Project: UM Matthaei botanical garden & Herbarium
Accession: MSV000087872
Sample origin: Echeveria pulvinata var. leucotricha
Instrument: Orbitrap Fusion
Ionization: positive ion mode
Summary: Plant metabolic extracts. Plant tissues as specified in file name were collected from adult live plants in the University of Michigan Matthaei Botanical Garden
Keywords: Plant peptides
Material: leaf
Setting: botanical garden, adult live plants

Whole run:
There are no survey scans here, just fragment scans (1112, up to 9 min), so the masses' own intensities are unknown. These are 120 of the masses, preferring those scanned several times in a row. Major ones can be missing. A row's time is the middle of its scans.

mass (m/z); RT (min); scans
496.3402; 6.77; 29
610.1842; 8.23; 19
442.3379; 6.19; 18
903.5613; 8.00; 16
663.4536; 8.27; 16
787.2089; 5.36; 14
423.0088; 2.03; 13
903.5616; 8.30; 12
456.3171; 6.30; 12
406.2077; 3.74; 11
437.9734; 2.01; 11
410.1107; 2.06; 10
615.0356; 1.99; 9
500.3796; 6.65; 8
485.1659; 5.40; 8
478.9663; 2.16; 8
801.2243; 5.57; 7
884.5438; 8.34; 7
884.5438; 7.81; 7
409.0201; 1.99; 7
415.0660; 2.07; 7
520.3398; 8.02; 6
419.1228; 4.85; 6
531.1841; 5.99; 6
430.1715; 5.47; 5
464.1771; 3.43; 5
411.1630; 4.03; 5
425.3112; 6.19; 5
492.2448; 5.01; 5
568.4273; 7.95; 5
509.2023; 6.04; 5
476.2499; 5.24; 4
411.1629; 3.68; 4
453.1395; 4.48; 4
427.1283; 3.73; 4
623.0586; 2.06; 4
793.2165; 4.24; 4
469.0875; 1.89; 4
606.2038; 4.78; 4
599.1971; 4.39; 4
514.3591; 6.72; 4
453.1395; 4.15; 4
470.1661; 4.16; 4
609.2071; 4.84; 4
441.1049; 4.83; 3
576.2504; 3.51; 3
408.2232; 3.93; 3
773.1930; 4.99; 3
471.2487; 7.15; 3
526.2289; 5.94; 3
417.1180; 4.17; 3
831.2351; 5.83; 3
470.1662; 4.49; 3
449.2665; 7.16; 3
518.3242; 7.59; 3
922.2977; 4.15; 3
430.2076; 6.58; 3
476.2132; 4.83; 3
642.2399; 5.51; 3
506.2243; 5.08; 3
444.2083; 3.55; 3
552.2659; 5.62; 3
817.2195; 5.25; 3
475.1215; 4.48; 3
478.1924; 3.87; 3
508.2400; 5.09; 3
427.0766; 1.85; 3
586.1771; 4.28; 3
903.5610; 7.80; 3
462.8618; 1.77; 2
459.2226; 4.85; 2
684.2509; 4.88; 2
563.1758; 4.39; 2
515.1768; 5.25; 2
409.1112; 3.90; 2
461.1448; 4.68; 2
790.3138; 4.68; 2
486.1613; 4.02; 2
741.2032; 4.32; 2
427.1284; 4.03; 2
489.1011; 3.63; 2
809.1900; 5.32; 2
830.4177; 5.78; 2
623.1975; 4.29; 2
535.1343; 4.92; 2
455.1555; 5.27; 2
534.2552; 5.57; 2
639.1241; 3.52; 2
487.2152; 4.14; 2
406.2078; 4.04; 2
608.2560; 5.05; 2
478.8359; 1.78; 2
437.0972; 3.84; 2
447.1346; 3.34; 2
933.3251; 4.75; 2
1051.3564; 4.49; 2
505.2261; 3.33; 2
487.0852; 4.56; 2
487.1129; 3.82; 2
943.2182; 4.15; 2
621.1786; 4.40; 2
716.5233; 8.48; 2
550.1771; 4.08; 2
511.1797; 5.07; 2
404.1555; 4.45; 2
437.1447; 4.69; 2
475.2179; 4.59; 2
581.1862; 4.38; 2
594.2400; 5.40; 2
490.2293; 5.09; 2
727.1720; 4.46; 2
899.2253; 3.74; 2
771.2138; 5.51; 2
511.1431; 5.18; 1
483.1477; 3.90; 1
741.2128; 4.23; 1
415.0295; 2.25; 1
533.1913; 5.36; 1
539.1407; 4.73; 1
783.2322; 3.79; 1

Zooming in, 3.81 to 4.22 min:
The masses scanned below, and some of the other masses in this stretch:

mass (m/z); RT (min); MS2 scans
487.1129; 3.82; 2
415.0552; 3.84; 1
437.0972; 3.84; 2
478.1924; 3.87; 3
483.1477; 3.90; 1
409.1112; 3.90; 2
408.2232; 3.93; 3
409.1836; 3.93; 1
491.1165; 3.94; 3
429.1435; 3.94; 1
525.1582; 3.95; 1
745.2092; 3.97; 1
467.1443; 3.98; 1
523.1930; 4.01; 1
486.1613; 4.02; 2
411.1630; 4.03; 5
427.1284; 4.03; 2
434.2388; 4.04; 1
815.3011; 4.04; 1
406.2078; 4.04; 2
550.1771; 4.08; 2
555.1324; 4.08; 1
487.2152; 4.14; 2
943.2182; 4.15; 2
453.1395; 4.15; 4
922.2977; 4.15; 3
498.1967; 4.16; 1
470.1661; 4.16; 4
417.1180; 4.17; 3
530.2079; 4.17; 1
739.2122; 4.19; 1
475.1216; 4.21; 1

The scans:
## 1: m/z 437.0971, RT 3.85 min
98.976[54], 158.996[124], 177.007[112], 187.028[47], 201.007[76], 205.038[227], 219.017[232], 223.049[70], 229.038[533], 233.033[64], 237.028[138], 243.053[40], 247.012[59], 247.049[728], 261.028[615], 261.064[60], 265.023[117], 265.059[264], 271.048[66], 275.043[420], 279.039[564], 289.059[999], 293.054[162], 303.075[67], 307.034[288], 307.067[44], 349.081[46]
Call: Tentative formulas, best first: C15H22N2O11P+ 0.12.

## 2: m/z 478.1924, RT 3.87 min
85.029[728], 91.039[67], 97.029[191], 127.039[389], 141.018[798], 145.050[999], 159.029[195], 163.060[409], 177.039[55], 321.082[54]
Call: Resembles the [M+NH4]+ spectrum of Phenylethyl primeveroside (OC1COC(OCC2OC(OCCc3ccccc3)C(O)C(O)C2O)C(O)C1O, m/z 434.2021); the precursor differs by +CO2. That gives C20H28O12 ([M+NH4]+). Probably a carboxyl group added; the site is not known. The formula is firmer than the structure.
Fragment ions: 85.029 C4H5O2+; 97.029 C5H5O2+; 127.039 C6H7O3+; 141.018 C6H5O4+; 145.050 C6H9O4+; 159.029 C6H7O5+; 163.060 C6H11O5+; 177.039 C6H9O6+

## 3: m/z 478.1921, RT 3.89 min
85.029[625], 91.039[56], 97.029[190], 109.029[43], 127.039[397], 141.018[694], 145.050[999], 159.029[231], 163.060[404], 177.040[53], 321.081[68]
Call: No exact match. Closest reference: Phenylethyl primeveroside, OC1COC(OCC2OC(OCCc3ccccc3)C(O)C(O)C2O)C(O)C1O ([M+NH4]+ 434.2021), shifted by +43.9898 (+CO2). Formula C20H28O12, [M+NH4]+. The link is tentative.
Fragment ions: 85.029 C4H5O2+; 97.029 C5H5O2+; 109.029 C6H5O2+; 127.039 C6H7O3+; 141.018 C6H5O4+; 145.050 C6H9O4+; 159.029 C6H7O5+; 163.060 C6H11O5+; 177.040 C6H9O6+

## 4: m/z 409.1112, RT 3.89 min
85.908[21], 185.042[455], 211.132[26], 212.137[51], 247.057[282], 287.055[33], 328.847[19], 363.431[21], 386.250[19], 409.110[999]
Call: Ion C17H22NaO10+, likely [M+Na]+ of C17H22O10; structure open. Estimated probability 0.96.
Fragment ions: 185.042 C6H10NaO5+; 247.057 C11H12NaO5+ (C6H10O5 lost); 287.055 C15H11O6+; 409.110 C17H22NaO10+ (precursor)

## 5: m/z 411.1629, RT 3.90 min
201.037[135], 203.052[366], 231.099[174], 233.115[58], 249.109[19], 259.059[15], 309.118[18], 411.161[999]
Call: Ion C18H28NaO9+, likely [M+Na]+ of C18H28O9; structure open. Estimated probability 0.98.
Fragment ions: 201.037 C6H10NaO6+; 203.052 C6H12NaO6+; 231.099 C12H16NaO3+ (C6H12O6 lost); 233.115 C12H18NaO3+ (C6H10O6 lost); 309.118 C12H21O9+ (C6H7Na lost); 411.161 C18H28NaO9+ (precursor)

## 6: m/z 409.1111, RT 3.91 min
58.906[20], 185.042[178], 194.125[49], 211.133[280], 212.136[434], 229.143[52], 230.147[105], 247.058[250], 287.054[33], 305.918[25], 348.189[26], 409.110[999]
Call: Ion formula probably C17H22NaO10+. Estimated probability 0.64.
Fragment ions: 185.042 C6H10NaO5+; 211.133 C12H19O3+ (C5H3NaO7 lost); 247.058 C11H12NaO5+ (C6H10O5 lost); 287.054 C13H12NaO6+ (C4H10O4 lost); 409.110 C17H22NaO10+ (precursor)
Chance of each structure for C17H22O10 [M+Na]+: COOc1ccc(C=CC(=O)OC2OC(CO)C(O)C(O)C2O)cc1OC, p=0.17; something else, p=0.83

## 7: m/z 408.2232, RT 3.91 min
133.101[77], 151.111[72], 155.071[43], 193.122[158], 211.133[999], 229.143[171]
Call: Ion C18H34NO9+, likely [M+NH4]+ of C18H30O9; structure open. Estimated probability 0.98. Likely class: Fatty Acyls.
Fragment ions: 133.101 C10H13+; 151.111 C10H15O+; 155.071 C8H11O3+; 193.122 C12H17O2+; 211.133 C12H19O3+ (C6H15NO6 lost); 229.143 C12H21O4+ (C6H13NO5 lost)
Chance of each structure for C18H30O9 [M+NH4]+: 11-hydroxy-9,10-dihydrojasmonic acid 11-glucoside, CC(CCCC1C(=O)CCC1CC(=O)O)OC1OC(CO)C(O)C(O)C1O, p=0.10; something else, p=0.90

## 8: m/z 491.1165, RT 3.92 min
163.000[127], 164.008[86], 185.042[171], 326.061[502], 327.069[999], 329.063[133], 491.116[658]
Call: Ion C21H24NaO12+, likely [M+Na]+ of C21H24O12; structure open. Estimated probability 0.99.
Fragment ions: 163.000 C6H4NaO4+; 185.042 C6H10NaO5+; 326.061 C12H15NaO9+•; 327.069 C12H16NaO9+ (C9H8O3 lost); 329.063 C15H14NaO7+ (C6H10O5 lost); 491.116 C21H24NaO12+ (precursor)

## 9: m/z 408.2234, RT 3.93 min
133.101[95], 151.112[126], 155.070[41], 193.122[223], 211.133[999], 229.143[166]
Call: Ion C18H34NO9+, likely [M+NH4]+ of C18H30O9; structure open. Estimated probability 0.99. Likely class: Fatty Acyls.
Fragment ions: 133.101 C10H13+; 151.112 C10H15O+; 155.070 C8H11O3+; 193.122 C12H17O2+; 211.133 C12H19O3+ (C6H15NO6 lost); 229.143 C12H21O4+ (C6H13NO5 lost)
Chance of each structure for C18H30O9 [M+NH4]+: 11-hydroxy-9,10-dihydrojasmonic acid 11-glucoside, CC(CCCC1C(=O)CCC1CC(=O)O)OC1OC(CO)C(O)C(O)C1O, p=0.10; something else, p=0.90

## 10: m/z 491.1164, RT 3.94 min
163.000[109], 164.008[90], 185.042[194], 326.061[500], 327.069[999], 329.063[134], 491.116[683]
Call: Ion C21H24NaO12+, likely [M+Na]+ of C21H24O12; structure open. Estimated probability 0.99.
Fragment ions: 163.000 C6H4NaO4+; 185.042 C6H10NaO5+; 326.061 C12H15NaO9+•; 327.069 C12H16NaO9+ (C9H8O3 lost); 329.063 C15H14NaO7+ (C6H10O5 lost); 491.116 C21H24NaO12+ (precursor)

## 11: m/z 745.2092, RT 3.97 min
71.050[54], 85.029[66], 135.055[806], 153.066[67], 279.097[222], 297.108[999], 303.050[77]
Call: Fragments with one fitting formula: 153.066 C7H9N2O2+, 135.055 C7H7N2O+, 85.029 C4H5O2+, 71.050 C4H7O+.

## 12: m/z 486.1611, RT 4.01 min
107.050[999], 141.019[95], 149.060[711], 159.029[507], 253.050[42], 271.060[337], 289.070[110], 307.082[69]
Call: Comes out with scan 8, and together they fit one molecule, C21H24O12, as [M+Na]+ there and [M+NH4]+ here. That would make the ion C21H28NO12+.
Fragment ions: 107.050 C7H7O+; 141.019 C6H5O4+; 149.060 C9H9O2+; 159.029 C6H7O5+; 253.050 C15H9O4+; 307.082 C15H15O7+ (C6H13NO5 lost)

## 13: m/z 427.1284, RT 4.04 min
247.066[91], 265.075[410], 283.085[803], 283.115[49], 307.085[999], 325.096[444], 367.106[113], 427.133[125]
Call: Precursor loses C6H10O5 to 265.075. Tentative formulas, best first: C17H23N4O7S+ 0.50.

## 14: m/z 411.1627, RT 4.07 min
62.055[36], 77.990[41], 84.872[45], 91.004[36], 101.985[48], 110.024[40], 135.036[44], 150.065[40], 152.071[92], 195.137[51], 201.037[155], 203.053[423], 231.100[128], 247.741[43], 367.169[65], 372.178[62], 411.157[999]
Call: Precursor loses C6H12O6 to 231.100. Fragments with one fitting formula: 152.071 C8H10NO2+, 110.024 C5H4NO2+.

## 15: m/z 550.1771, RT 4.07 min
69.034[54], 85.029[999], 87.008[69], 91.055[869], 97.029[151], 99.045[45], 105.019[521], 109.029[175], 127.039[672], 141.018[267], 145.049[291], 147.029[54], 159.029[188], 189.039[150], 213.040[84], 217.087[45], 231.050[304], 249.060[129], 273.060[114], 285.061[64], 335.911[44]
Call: Ion formula C22H32NO15+; adduct and structure open. Estimated probability 0.99. Likely class: Organooxygen compounds.
Fragment ions: 69.034 C4H5O+; 85.029 C4H5O2+; 87.008 C3H3O3+; 91.055 C7H7+; 97.029 C5H5O2+; 99.045 C5H7O2+; 105.019 C3H5O4+; 109.029 C6H5O2+; 127.039 C6H7O3+; 141.018 C6H5O4+; 145.049 C6H9O4+; 147.029 C5H7O5+; 159.029 C6H7O5+; 189.039 C7H9O6+; 213.040 C9H9O6+; 217.087 C13H13O3+; 231.050 C9H11O7+; 285.061 C12H13O8+

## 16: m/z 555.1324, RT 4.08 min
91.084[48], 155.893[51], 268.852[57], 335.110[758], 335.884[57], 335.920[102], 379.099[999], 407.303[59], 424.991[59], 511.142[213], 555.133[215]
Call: Ion formula probably C22H28NaO15+.

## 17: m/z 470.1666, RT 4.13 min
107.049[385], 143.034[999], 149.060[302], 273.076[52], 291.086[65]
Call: Ion C21H28NO11+, likely [M+NH4]+ of C21H24O11; structure open. Estimated probability 0.99.
Fragment ions: 107.049 C7H7O+; 143.034 C6H7O4+; 149.060 C9H9O2+; 273.076 C15H13O5+ (C6H15NO6 lost); 291.086 C15H15O6+ (C6H13NO5 lost)

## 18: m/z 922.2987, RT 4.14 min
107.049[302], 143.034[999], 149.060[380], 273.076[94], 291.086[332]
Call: Elutes with scan 17, and the two masses fit one molecule, C21H24O11, as [M+NH4]+ there and [2M+NH4]+ here. So this ion is probably C42H52NO22+.
Fragment ions: 107.049 C7H7O+; 143.034 C6H7O4+; 149.060 C9H9O2+; 273.076 C15H13O5+; 291.086 C15H15O6+

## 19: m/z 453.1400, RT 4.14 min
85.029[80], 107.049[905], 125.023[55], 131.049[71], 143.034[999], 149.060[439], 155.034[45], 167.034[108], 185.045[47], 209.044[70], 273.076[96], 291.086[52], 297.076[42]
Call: Elutes with scan 17, and the two masses fit one molecule, C21H24O11, as [M+NH4]+ there and [M+H]+ here. That would make the ion C21H25O11+.
Fragment ions: 85.029 C4H5O2+; 107.049 C7H7O+; 125.023 C6H5O3+; 131.049 C9H7O+; 143.034 C6H7O4+; 149.060 C9H9O2+; 155.034 C7H7O4+; 167.034 C8H7O4+; 185.045 C8H9O5+; 209.044 C10H9O5+; 273.076 C15H13O5+ (C6H12O6 lost); 291.086 C15H15O6+ (C6H10O5 lost)

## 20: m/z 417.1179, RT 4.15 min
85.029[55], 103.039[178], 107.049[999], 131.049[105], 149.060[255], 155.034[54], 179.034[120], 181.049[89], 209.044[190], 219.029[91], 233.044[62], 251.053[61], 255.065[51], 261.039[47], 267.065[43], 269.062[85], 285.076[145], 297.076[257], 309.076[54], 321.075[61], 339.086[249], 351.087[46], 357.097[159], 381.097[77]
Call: Ion formula C21H21O9+; adduct and structure open. Estimated probability 0.99.
Fragment ions: 85.029 C4H5O2+; 103.039 C4H7O3+; 107.049 C7H7O+; 131.049 C9H7O+; 149.060 C9H9O2+; 155.034 C7H7O4+; 179.034 C9H7O4+; 181.049 C9H9O4+; 209.044 C10H9O5+; 219.029 C11H7O5+ (C10H14O4 lost); 233.044 C12H9O5+ (C9H12O4 lost); 255.065 C15H11O4+ (C6H10O5 lost); 261.039 C13H9O6+ (C8H12O3 lost); 267.065 C16H11O4+ (C5H10O5 lost); 285.076 C16H13O5+ (C5H8O4 lost); 297.076 C17H13O5+ (C4H8O4 lost); 309.076 C18H13O5+ (C3H8O4 lost); 339.086 C19H15O6+ (C2H6O3 lost); 351.087 C20H15O6+; 357.097 C19H17O7+ (C2H4O2 lost); 381.097 C21H17O7+ (2 H2O lost)

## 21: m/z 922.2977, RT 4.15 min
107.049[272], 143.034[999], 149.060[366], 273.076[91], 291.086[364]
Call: Appears at about the same time as scan 17, and together they fit one molecule, C21H24O11, as [M+NH4]+ there and [2M+NH4]+ here. The ion is then C42H52NO22+.
Fragment ions: 107.049 C7H7O+; 143.034 C6H7O4+; 149.060 C9H9O2+; 273.076 C15H13O5+; 291.086 C15H15O6+

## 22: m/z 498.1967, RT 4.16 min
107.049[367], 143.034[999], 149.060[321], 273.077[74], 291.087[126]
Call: Ion formula probably C23H32NO11+. Estimated probability 0.51.
Fragment ions: 107.049 C7H7O+; 143.034 C6H7O4+; 149.060 C9H9O2+; 273.077 C15H13O5+; 291.087 C15H15O6+

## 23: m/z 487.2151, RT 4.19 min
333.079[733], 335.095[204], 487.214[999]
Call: Ion C21H36NaO11+, likely [M+Na]+ of C21H36O11; structure open. Estimated probability 0.71. Likely class: Fatty Acyls.
Fragment ions: 333.079 C11H18NaO10+ (C10H18O lost); 335.095 C11H20NaO10+ (C10H16O lost); 487.214 C21H36NaO11+ (precursor)
Chance of each structure for C21H36O11 [M+Na]+: C=CC(C)(CCC=C(C)CO)OC1OC(COC2OCC(O)C(O)C2O)C(O)C(O)C1O, p=0.26; C=CC(C)(CCC=C(C)CO)OC1OC(COC2OCC(O)(CO)C2O)C(O)C(O)C1O, p=0.09; something else, p=0.65

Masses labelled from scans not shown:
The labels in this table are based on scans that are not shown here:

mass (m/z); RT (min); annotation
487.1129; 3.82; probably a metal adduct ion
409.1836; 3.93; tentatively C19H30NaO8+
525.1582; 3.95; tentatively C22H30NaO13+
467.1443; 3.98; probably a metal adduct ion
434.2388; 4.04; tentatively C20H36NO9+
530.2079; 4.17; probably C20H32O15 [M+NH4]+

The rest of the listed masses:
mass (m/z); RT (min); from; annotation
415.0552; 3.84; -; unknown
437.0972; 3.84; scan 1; unknown
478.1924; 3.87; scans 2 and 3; probably C20H28O12 [M+NH4]+
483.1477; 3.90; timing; probably [M+Na]+ of the molecule that gives 478.1924 (C20H28O12)
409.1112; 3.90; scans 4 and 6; probably C17H22O10 [M+Na]+
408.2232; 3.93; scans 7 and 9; probably C18H30O9 [M+NH4]+
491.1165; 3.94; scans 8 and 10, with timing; probably [M+Na]+ of the molecule that gives 486.1613 (C21H24O12)
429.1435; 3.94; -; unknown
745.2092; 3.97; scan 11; unknown
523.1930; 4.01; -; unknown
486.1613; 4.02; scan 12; probably C21H24O12 [M+NH4]+
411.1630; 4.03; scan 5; probably C18H28O9 [M+Na]+
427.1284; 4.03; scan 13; unknown
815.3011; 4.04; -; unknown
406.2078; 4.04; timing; probably [M+NH4]+ of the molecule that gives 411.1630 (C18H28O9)
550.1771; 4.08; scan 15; C22H32NO15+
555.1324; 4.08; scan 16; tentatively C22H28NaO15+
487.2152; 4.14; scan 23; probably C21H36O11 [M+Na]+
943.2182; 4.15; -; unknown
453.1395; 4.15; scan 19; probably C21H24O11 [M+H]+
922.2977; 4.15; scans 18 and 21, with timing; probably [2M+NH4]+ of the molecule that gives 453.1395 (C21H24O11)
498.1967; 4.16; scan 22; tentatively C23H32NO11+
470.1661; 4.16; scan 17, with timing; probably [M+NH4]+ of the molecule that gives 453.1395 (C21H24O11)
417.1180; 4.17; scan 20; C21H21O9+
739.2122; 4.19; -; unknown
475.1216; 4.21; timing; probably [M+Na]+ of the molecule that gives 453.1395 (C21H24O11)

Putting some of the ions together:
- At 3.87 min, 2 masses probably come from one molecule, C20H28O12: 478.1924 [M+NH4]+ and 483.1477 [M+Na]+.
- At 4.02 min, 2 masses probably come from one molecule, C21H24O12: 486.1613 [M+NH4]+ and 491.1165 [M+Na]+.
- At 4.03 min, 2 masses probably come from one molecule, C18H28O9: 411.1630 [M+Na]+ and 406.2078 [M+NH4]+.
- At 4.15 min, 4 masses probably come from one molecule, C21H24O11: 453.1395 [M+H]+, 475.1216 [M+Na]+, 470.1661 [M+NH4]+ and 922.2977 [2M+NH4]+.